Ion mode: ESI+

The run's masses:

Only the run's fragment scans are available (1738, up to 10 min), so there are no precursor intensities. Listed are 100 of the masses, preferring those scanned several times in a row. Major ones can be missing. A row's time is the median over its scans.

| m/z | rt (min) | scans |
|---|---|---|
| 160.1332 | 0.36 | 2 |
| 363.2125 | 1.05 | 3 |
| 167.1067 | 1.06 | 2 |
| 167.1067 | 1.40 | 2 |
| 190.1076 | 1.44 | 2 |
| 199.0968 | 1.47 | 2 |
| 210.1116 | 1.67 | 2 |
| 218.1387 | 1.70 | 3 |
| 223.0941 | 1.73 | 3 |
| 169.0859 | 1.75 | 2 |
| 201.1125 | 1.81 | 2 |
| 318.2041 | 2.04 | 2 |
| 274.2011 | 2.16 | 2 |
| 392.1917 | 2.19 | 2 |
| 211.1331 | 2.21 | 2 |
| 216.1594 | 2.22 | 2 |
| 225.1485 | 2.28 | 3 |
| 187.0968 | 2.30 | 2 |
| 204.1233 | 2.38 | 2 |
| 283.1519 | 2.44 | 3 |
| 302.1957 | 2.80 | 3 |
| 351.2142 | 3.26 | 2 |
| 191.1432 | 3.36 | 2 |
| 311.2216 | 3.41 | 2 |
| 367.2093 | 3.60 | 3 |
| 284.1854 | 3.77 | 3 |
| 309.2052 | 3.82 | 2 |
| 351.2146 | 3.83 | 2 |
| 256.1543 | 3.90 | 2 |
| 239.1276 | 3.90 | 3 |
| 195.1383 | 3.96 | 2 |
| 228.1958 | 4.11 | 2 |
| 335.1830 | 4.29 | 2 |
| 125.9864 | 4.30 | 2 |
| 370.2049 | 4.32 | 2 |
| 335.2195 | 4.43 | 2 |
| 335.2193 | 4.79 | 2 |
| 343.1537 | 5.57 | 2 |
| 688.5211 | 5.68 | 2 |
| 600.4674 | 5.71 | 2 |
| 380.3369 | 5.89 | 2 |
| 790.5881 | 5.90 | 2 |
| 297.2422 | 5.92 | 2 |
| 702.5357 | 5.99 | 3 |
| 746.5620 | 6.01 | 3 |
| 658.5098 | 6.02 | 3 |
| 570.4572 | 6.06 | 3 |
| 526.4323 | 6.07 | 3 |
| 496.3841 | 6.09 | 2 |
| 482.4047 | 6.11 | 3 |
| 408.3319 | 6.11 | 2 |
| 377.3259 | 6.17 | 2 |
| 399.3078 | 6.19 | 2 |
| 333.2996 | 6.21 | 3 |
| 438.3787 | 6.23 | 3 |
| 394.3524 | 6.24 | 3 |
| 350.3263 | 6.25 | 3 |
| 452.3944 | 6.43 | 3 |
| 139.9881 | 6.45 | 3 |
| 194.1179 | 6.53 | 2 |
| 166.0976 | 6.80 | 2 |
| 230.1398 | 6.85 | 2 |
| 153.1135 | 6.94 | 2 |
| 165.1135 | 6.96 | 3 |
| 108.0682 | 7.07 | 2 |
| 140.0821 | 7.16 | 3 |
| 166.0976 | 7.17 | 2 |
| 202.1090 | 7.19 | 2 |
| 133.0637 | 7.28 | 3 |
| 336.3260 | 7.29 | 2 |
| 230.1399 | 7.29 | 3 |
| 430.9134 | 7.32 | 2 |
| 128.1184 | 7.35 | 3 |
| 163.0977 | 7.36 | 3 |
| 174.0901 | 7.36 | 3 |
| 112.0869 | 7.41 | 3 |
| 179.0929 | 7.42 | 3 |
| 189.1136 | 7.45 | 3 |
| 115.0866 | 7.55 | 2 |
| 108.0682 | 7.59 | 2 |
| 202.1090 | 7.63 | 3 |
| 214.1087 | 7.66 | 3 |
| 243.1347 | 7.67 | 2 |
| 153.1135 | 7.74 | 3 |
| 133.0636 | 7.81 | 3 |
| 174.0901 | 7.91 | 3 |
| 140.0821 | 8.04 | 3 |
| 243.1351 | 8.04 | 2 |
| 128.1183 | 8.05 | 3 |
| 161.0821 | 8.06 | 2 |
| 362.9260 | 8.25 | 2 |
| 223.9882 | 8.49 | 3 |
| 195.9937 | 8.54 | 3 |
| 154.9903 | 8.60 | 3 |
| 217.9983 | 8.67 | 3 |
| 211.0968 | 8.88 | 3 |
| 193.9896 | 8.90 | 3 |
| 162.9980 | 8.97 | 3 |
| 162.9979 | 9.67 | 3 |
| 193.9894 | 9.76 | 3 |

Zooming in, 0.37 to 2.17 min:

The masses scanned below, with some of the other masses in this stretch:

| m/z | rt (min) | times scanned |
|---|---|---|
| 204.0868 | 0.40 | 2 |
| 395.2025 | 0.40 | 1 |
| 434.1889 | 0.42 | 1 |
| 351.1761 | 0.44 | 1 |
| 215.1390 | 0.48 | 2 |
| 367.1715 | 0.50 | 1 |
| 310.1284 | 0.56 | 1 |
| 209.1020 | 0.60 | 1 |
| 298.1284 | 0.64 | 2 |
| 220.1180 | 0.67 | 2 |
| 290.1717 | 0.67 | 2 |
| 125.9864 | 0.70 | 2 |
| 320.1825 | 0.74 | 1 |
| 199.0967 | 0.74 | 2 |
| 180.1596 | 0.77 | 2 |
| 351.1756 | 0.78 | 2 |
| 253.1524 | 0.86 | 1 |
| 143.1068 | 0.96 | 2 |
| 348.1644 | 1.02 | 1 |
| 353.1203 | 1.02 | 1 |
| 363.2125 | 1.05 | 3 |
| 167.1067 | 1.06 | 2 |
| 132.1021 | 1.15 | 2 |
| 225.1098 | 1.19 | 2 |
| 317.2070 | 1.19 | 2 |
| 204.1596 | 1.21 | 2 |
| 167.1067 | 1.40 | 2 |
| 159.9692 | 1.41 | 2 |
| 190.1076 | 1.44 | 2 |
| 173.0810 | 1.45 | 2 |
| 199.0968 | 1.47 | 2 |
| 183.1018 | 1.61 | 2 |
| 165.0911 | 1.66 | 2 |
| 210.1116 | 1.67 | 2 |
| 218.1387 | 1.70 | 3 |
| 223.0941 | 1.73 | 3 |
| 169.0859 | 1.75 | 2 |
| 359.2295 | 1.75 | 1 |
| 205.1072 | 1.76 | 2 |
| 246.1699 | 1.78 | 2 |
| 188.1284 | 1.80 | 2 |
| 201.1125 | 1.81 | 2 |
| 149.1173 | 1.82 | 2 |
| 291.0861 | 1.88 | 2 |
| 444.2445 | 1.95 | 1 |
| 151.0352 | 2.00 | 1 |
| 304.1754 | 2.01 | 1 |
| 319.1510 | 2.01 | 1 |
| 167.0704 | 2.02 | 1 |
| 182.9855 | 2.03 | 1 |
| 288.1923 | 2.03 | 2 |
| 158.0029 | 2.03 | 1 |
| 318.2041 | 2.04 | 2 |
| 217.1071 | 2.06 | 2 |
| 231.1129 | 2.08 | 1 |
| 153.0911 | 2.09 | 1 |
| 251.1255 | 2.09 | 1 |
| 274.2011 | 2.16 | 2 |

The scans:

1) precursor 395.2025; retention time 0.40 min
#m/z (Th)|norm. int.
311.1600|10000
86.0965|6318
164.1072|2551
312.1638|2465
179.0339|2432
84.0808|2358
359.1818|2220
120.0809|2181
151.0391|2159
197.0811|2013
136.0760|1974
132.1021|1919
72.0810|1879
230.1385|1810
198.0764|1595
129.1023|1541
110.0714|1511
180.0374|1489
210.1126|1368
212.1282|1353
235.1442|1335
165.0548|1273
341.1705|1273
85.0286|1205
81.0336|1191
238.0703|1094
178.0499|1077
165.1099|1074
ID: Best ion formula, uncertain: C16H31N2O9+.
Peak assignments:
72.0810 = C4H10N+
81.0336 = C5H5O+
84.0808 = C5H10N+
85.0286 = C4H5O2+
86.0965 = C5H12N+
120.0809 = C8H10N+
129.1023 = C6H13N2O+
132.1021 = C6H14NO2+
136.0760 = C8H10NO+
151.0391 = C8H7O3+
164.1072 = C10H14NO+
165.0548 = C9H9O3+
178.0499 = C9H8NO3+
179.0339 = C9H7O4+
197.0811 = C10H13O4+
198.0764 = C9H12NO4+
210.1126 = C11H16NO3+
212.1282 = C11H18NO3+
230.1385 = C11H20NO4+
235.1442 = C13H19N2O2+
311.1600 = C15H23N2O5+
341.1705 = C16H25N2O6+ (3 H2O lost)
359.1818 = C16H27N2O7+ (2 H2O lost)

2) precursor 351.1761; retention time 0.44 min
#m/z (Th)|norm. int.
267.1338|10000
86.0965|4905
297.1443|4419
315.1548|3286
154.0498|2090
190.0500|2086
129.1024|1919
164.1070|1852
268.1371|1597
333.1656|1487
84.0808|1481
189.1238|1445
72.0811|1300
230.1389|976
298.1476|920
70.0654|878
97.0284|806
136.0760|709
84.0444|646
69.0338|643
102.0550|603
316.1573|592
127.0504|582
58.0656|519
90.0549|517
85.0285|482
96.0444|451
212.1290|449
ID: Likely formula C14H26N2O8 ([M+H]+, ion C14H27N2O8+).
Peak assignments:
58.0656 = C3H8N+
69.0338 = C4H5O+
70.0654 = C4H8N+
72.0811 = C4H10N+
84.0444 = C4H6NO+
84.0808 = C5H10N+
85.0285 = C4H5O2+
86.0965 = C5H12N+
90.0549 = C3H8NO2+
96.0444 = C5H6NO+
97.0284 = C5H5O2+
102.0550 = C4H8NO2+
127.0504 = C5H7N2O2+
129.1024 = C6H13N2O+
136.0760 = C8H10NO+
154.0498 = C7H8NO3+
164.1070 = C10H14NO+
189.1238 = C8H17N2O3+
190.0500 = C10H8NO3+
212.1290 = C11H18NO3+
230.1389 = C11H20NO4+
267.1338 = C13H19N2O4+
297.1443 = C14H21N2O5+ (3 H2O lost)
315.1548 = C14H23N2O6+ (2 H2O lost)
333.1656 = C14H25N2O7+ (H2O lost)
Ranked candidates for C14H26N2O8 [M+H]+:
CC(C)CC(NCC(=O)C(O)C(O)C(O)CO)C(=O)NCC(=O)O (in silico) (0.10)
CC(C)CC(NC(C=O)C(O)C(O)C(O)CO)C(=O)NCC(=O)O (in silico) (0.03)
none of these (0.87)

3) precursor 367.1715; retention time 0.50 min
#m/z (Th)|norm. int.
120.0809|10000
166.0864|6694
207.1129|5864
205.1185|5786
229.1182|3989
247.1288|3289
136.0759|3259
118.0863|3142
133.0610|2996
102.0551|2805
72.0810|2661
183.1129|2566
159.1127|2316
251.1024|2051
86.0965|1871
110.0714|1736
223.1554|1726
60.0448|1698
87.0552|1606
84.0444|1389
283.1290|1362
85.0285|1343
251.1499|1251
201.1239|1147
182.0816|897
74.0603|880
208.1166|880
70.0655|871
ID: Neutral losses: C6H10O5 to 205.1185. Low-mass fragments fit 166.0864 C9H12NO2+, 159.1127 C7H15N2O2+, 136.0759 C8H10NO+, 120.0809 C8H10N+, 118.0863 C5H12NO2+, 110.0714 C5H8N3+, 102.0551 C4H8NO2+, 87.0552 C3H7N2O+, 86.0965 C5H12N+, 85.0285 C4H5O2+, 84.0444 C4H6NO+, 74.0603 C3H8NO+, 72.0810 C4H10N+, 70.0655 C4H8N+, 60.0448 C2H6NO+. Often a marker: 136.0759 (tyrosine immonium), 120.0809 (phenylalanine immonium), 110.0714 (histidine immonium); isomers are possible. Formula candidates: C14H27N2O9+, score 0.39. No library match.

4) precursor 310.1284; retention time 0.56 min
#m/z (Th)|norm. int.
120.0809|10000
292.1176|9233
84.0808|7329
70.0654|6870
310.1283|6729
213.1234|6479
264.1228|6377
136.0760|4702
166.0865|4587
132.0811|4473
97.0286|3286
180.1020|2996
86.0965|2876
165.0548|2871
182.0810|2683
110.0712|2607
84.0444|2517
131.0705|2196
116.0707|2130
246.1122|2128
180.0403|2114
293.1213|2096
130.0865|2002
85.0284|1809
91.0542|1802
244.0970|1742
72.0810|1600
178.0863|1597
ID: Best ion formula, uncertain: C15H20NO6+. Another ion of the same compound would help confirm this.
Peak assignments:
70.0654 = C4H8N+
72.0810 = C4H10N+
84.0444 = C4H6NO+
84.0808 = C5H10N+
85.0284 = C4H5O2+
86.0965 = C5H12N+
91.0542 = C7H7+
97.0286 = C5H5O2+
116.0707 = C5H10NO2+
120.0809 = C8H10N+
130.0865 = C6H12NO2+
131.0705 = C6H11O3+
132.0811 = C9H10N+
136.0760 = C8H10NO+
165.0548 = C9H9O3+
166.0865 = C9H12NO2+
178.0863 = C10H12NO2+
180.1020 = C10H14NO2+
182.0810 = C9H12NO3+
244.0970 = C14H14NO3+
246.1122 = C14H16NO3+ (CH2O2 + H2O lost)
264.1228 = C14H18NO4+ (CH2O2 lost)
292.1176 = C15H18NO5+ (H2O lost)
310.1283 = precursor

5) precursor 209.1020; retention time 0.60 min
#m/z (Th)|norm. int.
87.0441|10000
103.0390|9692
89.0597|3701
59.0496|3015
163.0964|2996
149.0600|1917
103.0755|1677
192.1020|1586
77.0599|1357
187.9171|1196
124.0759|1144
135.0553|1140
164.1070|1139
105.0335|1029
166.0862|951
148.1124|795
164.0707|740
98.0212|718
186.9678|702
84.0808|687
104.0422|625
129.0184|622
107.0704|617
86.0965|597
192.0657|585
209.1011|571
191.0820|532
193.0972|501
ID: Composition C8H17O6+; not identified further.
Peak assignments:
59.0496 = C3H7O+
77.0599 = C3H9O2+
87.0441 = C4H7O2+
89.0597 = C4H9O2+
103.0390 = C4H7O3+
103.0755 = C5H11O2+
105.0335 = C7H5O+
107.0704 = C4H11O3+
129.0184 = C5H5O4+
163.0964 = C7H15O4+ (CH2O2 lost)
209.1011 = precursor

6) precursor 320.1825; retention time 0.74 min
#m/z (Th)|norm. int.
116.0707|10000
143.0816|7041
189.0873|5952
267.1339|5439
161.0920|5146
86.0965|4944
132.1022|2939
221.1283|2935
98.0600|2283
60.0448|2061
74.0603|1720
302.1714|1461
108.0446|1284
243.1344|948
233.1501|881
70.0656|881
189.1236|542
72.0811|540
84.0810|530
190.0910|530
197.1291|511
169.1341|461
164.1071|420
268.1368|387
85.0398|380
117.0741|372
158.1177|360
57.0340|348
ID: Likely formula C13H25N3O6 ([M+H]+, ion C13H26N3O6+).
Peak assignments:
60.0448 = C2H6NO+
70.0656 = C4H8N+
72.0811 = C4H10N+
74.0603 = C3H8NO+
84.0810 = C5H10N+
86.0965 = C5H12N+
98.0600 = C5H8NO+
108.0446 = C6H6NO+
116.0707 = C5H10NO2+
132.1022 = C6H14NO2+
143.0816 = C6H11N2O2+
161.0920 = C6H13N2O3+
164.1071 = C10H14NO+
169.1341 = C9H17N2O+
189.0873 = C7H13N2O4+
189.1236 = C8H17N2O3+
197.1291 = C10H17N2O2+
221.1283 = C12H17N2O2+
233.1501 = C10H21N2O4+ (C3H5NO2 lost)
243.1344 = C11H19N2O4+ (C2H7NO2 lost)
267.1339 = C13H19N2O4+ (2 H2O + NH3 lost)
302.1714 = C13H24N3O5+ (H2O lost)
Ranked candidates for C13H25N3O6 [M+H]+:
Ser-Thr-Ile, CCC(C)C(NC(=O)C(NC(=O)C(N)CO)C(C)O)C(=O)O (0.11)
Ser-Thr-Leu, CC(C)CC(NC(=O)C(NC(=O)C(N)CO)C(C)O)C(=O)O (0.09)
none of these (0.80)

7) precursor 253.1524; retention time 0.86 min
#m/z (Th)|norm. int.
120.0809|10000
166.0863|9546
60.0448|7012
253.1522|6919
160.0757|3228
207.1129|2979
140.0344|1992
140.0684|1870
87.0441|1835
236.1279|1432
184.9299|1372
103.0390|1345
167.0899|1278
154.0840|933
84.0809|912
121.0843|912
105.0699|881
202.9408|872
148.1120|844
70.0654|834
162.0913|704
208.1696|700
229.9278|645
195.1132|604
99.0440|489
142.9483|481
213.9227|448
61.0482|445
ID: Likely formula C11H22N2O3 ([M+Na]+, ion C11H22N2NaO3+).
Peak assignments:
60.0448 = C2H6NO+
70.0654 = C4H8N+
84.0809 = C5H10N+
87.0441 = C4H7O2+
99.0440 = C5H7O2+
103.0390 = C4H7O3+
105.0699 = C8H9+
120.0809 = C8H10N+
140.0684 = C5H11NNaO2+
148.1120 = C10H14N+
154.0840 = C6H13NNaO2+ (C5H9NO lost)
162.0913 = C10H12NO+
166.0863 = C9H12NO2+
253.1522 = precursor
Ranked candidates for C11H22N2O3 [M+Na]+:
ValylIsoleucine, CCC(C)C(NC(=O)C(N)C(C)C)C(=O)O (0.05)
Valylleucine, CC(C)CC(NC(=O)C(N)C(C)C)C(=O)O (0.04)
H-Ile-Val-OH, CCC(C)C(N)C(=O)NC(C(=O)O)C(C)C (0.03)
Leucylvaline, CC(C)CC(N)C(=O)NC(C(=O)O)C(C)C (0.03)
none of these (0.85)

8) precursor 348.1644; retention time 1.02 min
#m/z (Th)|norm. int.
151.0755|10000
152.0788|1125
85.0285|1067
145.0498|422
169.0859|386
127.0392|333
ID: Level 3: C15H22O8 | [M+NH4]+ | Homovanillyl alcohol 4-O-glucoside or isomer | COc1cc(CCO)ccc1OC1OC(CO)C(O)C(O)C1O.
Peak assignments:
85.0285 = C4H5O2+
145.0498 = C6H9O4+
151.0755 = C9H11O2+
169.0859 = C9H13O3+

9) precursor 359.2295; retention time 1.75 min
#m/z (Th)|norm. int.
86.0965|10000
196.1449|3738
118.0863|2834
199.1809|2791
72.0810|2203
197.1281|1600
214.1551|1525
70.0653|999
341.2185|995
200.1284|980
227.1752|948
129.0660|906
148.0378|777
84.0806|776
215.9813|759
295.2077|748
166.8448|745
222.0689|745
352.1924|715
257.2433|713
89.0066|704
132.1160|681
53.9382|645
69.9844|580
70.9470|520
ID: Likely formula C16H30N4O5 ([M+H]+, ion C16H31N4O5+).
Peak assignments:
70.0653 = C4H8N+
72.0810 = C4H10N+
84.0806 = C5H10N+
86.0965 = C5H12N+
118.0863 = C5H12NO2+
129.0660 = C5H9N2O2+
196.1449 = C10H18N3O+
197.1281 = C10H17N2O2+
199.1809 = C11H23N2O+
200.1284 = C10H18NO3+
214.1551 = C10H20N3O2+
227.1752 = C12H23N2O2+
341.2185 = C16H29N4O4+ (H2O lost)
Ranked candidates for C16H30N4O5 [M+H]+:
Gln-Leu-Val, CC(C)CC(NC(=O)C(N)CCC(N)=O)C(=O)NC(C(=O)O)C(C)C (0.12)
Gln-Ile-Val, CCC(C)C(NC(=O)C(N)CCC(N)=O)C(=O)NC(C(=O)O)C(C)C (0.08)
none of these (0.80)

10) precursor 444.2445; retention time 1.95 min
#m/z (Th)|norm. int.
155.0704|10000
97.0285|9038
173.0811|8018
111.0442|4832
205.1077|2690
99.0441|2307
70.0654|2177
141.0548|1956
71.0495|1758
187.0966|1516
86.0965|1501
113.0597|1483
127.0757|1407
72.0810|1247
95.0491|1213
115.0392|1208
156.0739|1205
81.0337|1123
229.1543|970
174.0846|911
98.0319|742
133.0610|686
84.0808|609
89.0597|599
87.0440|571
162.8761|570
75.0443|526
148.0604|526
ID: Composition C18H38NO11+; not identified further.
Peak assignments:
71.0495 = C4H7O+
75.0443 = C3H7O2+
81.0337 = C5H5O+
87.0440 = C4H7O2+
89.0597 = C4H9O2+
95.0491 = C6H7O+
97.0285 = C5H5O2+
99.0441 = C5H7O2+
111.0442 = C6H7O2+
113.0597 = C6H9O2+
115.0392 = C5H7O3+
127.0757 = C7H11O2+
141.0548 = C7H9O3+
155.0704 = C8H11O3+
173.0811 = C8H13O4+
187.0966 = C9H15O4+
205.1077 = C9H17O5+

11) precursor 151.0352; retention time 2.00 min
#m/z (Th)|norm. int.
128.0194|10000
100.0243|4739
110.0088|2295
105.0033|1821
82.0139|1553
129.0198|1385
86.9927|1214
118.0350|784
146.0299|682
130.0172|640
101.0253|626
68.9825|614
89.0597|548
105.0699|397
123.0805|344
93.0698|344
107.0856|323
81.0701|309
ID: Probably not a sample metabolite as such: magnesium adduct ion, MgC5H7N2O2+.

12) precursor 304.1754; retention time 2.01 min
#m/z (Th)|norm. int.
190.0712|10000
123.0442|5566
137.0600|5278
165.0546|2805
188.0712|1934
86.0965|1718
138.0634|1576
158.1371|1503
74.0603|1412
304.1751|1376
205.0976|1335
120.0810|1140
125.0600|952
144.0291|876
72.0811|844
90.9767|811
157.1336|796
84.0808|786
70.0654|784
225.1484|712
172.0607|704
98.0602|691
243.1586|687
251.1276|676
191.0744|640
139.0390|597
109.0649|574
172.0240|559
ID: Best ion formula, uncertain: C14H26NO6+.
Peak assignments:
70.0654 = C4H8N+
72.0811 = C4H10N+
74.0603 = C3H8NO+
84.0808 = C5H10N+
86.0965 = C5H12N+
98.0602 = C5H8NO+
109.0649 = C7H9O+
120.0810 = C8H10N+
123.0442 = C7H7O2+
125.0600 = C7H9O2+
137.0600 = C8H9O2+
139.0390 = C7H7O3+
144.0291 = C5H6NO4+
165.0546 = C9H9O3+
172.0607 = C7H10NO4+
188.0712 = C11H10NO2+
190.0712 = C7H12NO5+
225.1484 = C13H21O3+ (CH5NO3 lost)
243.1586 = C13H23O4+ (CH3NO2 lost)
251.1276 = C14H19O4+ (2 H2O + NH3 lost)
304.1751 = precursor

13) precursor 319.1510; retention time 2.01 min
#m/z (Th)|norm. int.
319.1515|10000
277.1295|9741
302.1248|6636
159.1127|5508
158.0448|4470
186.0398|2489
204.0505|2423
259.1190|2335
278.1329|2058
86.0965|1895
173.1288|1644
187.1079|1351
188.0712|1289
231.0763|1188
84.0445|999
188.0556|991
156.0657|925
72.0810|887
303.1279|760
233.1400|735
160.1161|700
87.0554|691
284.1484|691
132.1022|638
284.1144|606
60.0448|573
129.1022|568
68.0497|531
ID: Best ion formula, uncertain: C14H19N6O3+. A better scan would help confirm this.
Peak assignments:
60.0448 = C2H6NO+
68.0497 = C4H6N+
72.0810 = C4H10N+
84.0445 = C4H6NO+
86.0965 = C5H12N+
87.0554 = C3H7N2O+
129.1022 = C6H13N2O+
132.1022 = C6H14NO2+
156.0657 = C7H10NO3+
159.1127 = C7H15N2O2+
187.1079 = C8H15N2O3+
188.0712 = C11H10NO2+
231.0763 = C12H11N2O3+ (C2H8N4 lost)
233.1400 = C12H17N4O+ (C2H2N2O2 lost)
259.1190 = C13H15N4O2+ (CH4N2O lost)
277.1295 = C13H17N4O3+ (CH2N2 lost)
284.1144 = C14H14N5O2+ (H2O + NH3 lost)
302.1248 = C14H16N5O3+ (NH3 lost)
319.1515 = precursor

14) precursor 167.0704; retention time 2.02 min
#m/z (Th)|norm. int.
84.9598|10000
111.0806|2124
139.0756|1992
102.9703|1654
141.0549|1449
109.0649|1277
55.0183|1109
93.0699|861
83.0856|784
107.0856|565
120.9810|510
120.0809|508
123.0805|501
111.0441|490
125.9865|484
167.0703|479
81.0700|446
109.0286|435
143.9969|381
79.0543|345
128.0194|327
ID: Composition C9H11O3+; not identified further. Much of the strong signal is not assigned to this ion.

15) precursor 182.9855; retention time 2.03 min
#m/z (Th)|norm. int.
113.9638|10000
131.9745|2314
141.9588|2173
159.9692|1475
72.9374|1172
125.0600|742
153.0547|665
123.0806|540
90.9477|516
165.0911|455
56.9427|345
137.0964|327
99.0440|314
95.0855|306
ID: Reads as inorganic or metal-containing ion.

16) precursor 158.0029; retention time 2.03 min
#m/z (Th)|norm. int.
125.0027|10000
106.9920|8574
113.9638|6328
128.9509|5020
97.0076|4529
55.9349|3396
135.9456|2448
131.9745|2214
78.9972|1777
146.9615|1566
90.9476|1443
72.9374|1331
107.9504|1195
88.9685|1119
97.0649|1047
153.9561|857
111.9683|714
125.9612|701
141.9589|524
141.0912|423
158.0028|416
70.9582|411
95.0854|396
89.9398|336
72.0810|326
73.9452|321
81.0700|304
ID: Probably not a sample metabolite as such: iron adduct ion, FeC5H10O2+.

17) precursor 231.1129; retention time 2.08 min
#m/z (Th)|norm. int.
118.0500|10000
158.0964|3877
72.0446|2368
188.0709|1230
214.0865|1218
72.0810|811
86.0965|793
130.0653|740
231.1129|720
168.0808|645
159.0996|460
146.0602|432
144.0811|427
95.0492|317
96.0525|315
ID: Tentatively Tetrahydroharman-3-carboxylic acid, CC1NC(C(=O)O)Cc2c1[nH]c1ccccc21 (C13H14N2O2, [M+H]+). Much of the strong signal is not assigned to this ion.

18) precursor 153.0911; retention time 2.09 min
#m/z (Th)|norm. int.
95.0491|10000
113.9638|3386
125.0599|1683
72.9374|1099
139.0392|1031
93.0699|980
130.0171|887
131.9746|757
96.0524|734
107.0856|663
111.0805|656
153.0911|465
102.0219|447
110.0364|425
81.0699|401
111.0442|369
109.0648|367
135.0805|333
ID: Likely formula C9H12O2 ([M+H]+, ion C9H13O2+).
Peak assignments:
81.0699 = C6H9+ (C3H4O2 lost)
93.0699 = C7H9+ (C2H4O2 lost)
95.0491 = C6H7O+ (C3H6O lost)
107.0856 = C8H11+ (CH2O2 lost)
111.0805 = C7H11O+ (C2H2O lost)
125.0599 = C7H9O2+ (C2H4 lost)
153.0911 = precursor

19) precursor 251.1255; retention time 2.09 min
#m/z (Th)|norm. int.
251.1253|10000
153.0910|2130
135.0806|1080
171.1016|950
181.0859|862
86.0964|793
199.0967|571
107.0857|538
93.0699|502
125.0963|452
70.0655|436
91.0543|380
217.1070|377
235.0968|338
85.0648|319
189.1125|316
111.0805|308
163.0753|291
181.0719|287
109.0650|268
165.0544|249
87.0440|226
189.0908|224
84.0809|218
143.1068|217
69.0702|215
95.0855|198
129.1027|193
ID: Low-mass fragments fit 171.1016 C9H15O3+, 143.1068 C8H15O2+, 129.1027 C6H13N2O+, 125.0963 C8H13O+, 111.0805 C7H11O+, 109.0650 C7H9O+, 107.0857 C8H11+, 95.0855 C7H11+, 93.0699 C7H9+, 87.0440 C4H7O2+, 86.0964 C5H12N+, 85.0648 C5H9O+, 84.0809 C5H10N+, 70.0655 C4H8N+, 69.0702 C5H9+. Often a marker: 86.0964 (leucine or isoleucine immonium), 70.0655 (proline immonium); isomers are possible. No confident formula. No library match.

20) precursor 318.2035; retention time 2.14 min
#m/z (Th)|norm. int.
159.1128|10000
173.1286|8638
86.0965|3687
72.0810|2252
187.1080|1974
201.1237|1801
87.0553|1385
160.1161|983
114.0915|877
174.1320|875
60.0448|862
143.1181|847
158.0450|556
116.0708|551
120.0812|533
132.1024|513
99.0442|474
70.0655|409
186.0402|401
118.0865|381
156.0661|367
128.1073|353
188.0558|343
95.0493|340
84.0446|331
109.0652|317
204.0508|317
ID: Likely formula C14H27N3O5 ([M+H]+, ion C14H28N3O5+).
Peak assignments:
60.0448 = C2H6NO+
70.0655 = C4H8N+
72.0810 = C4H10N+
86.0965 = C5H12N+
87.0553 = C3H7N2O+
99.0442 = C5H7O2+
114.0915 = C6H12NO+
116.0708 = C5H10NO2+
120.0812 = C8H10N+
132.1024 = C6H14NO2+
143.1181 = C7H15N2O+
158.0450 = C6H8NO4+
159.1128 = C7H15N2O2+
173.1286 = C8H17N2O2+
187.1080 = C8H15N2O3+
201.1237 = C9H17N2O3+
Ranked candidates for C14H27N3O5 [M+H]+:
Ser-Val-Ile, CCC(C)C(NC(=O)C(NC(=O)C(N)CO)C(C)C)C(=O)O (0.20)
Ser-Val-Leu, CC(C)CC(NC(=O)C(NC(=O)C(N)CO)C(C)C)C(=O)O (0.15)
Ser-Leu-Val, CC(C)CC(NC(=O)C(N)CO)C(=O)NC(C(=O)O)C(C)C (0.07)
none of these (0.58)

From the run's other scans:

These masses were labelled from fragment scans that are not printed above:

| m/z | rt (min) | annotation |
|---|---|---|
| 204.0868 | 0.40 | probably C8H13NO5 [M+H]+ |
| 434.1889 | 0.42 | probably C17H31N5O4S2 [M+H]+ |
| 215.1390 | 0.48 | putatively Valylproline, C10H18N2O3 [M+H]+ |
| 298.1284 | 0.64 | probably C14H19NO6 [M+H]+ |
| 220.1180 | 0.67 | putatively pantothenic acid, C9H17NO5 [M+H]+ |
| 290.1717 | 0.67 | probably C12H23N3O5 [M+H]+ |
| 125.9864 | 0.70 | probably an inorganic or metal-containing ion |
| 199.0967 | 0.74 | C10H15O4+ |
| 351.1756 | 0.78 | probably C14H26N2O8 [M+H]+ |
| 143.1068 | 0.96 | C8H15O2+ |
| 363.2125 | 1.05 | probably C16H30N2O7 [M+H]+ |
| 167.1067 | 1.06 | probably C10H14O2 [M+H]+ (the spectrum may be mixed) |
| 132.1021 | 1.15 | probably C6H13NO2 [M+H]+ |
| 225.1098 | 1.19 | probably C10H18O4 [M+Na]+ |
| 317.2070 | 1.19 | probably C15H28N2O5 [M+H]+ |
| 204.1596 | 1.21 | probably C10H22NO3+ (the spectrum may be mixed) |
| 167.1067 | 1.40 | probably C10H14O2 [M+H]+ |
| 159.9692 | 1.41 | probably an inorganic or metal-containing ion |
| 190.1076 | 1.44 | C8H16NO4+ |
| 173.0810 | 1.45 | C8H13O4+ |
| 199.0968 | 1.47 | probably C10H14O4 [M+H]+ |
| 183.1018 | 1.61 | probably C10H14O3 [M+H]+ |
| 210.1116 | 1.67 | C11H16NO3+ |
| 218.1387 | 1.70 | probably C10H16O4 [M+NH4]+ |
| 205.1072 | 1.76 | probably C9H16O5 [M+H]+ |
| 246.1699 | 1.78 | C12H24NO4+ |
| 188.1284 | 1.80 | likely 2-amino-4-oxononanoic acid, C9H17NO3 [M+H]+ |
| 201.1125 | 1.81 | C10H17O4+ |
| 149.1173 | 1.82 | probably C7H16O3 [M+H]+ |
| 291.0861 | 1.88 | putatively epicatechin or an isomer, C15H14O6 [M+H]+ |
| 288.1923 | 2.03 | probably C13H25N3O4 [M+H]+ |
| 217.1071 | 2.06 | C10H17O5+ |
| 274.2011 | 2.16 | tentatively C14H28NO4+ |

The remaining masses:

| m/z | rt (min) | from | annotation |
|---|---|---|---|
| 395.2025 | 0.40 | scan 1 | tentatively C16H31N2O9+ |
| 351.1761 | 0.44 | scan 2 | probably C14H26N2O8 [M+H]+ |
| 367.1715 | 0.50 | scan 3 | unknown |
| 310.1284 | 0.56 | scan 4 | tentatively C15H20NO6+ |
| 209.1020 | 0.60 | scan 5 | C8H17O6+ |
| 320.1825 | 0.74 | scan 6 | probably C13H25N3O6 [M+H]+ |
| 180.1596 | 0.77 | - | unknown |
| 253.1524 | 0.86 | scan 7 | probably C11H22N2O3 [M+Na]+ |
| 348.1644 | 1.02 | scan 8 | tentatively Homovanillyl alcohol 4-O-glucoside or an isomer, C15H22O8 [M+NH4]+ |
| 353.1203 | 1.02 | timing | probably [M+Na]+ of the molecule that gives 348.1644 (tentatively Homovanillyl alcohol 4-O-glucoside or an isomer) |
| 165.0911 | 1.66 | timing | probably [M+H-H2O]+ of the molecule that gives 183.1018 (C10H14O3) |
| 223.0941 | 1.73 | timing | probably [M+Na]+ of the molecule that gives 218.1387 (C10H16O4) |
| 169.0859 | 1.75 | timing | probably [M+H-2H2O]+ of the molecule that gives 205.1072 (C9H16O5) |
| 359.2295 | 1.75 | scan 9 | probably C16H30N4O5 [M+H]+ |
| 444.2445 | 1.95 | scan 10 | C18H38NO11+ |
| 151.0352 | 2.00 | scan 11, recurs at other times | probably a magnesium adduct ion (perhaps background, or a peak's tail) |
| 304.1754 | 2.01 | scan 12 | tentatively C14H26NO6+ |
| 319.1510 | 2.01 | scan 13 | tentatively C14H19N6O3+ |
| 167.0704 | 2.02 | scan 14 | probably C9H11O3+ (the spectrum may be mixed) |
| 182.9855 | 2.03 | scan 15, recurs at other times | probably an inorganic or metal-containing ion (perhaps background, or a peak's tail) |
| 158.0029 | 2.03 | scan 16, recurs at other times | probably an iron adduct ion (perhaps background, or a peak's tail) |
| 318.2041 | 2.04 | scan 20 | probably C14H27N3O5 [M+H]+ |
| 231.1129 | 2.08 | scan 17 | tentatively Tetrahydroharman-3-carboxylic acid, C13H14N2O2 [M+H]+ (the spectrum may be mixed) |
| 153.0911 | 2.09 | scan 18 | probably C9H12O2 [M+H]+ |
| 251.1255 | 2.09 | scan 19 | unknown |

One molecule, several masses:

- At 1.02 min, 2 masses probably come from one molecule, tentatively Homovanillyl alcohol 4-O-glucoside or an isomer (C15H22O8): 348.1644 [M+NH4]+ and 353.1203 [M+Na]+.
- At 1.61 min, 2 masses probably come from one molecule, C10H14O3: 183.1018 [M+H]+ and 165.0911 [M+H-H2O]+.
- At 1.70 min, 2 masses probably come from one molecule, C10H16O4: 218.1387 [M+NH4]+ and 223.0941 [M+Na]+.
- At 1.76 min, 2 masses probably come from one molecule, C9H16O5: 205.1072 [M+H]+ and 169.0859 [M+H-2H2O]+.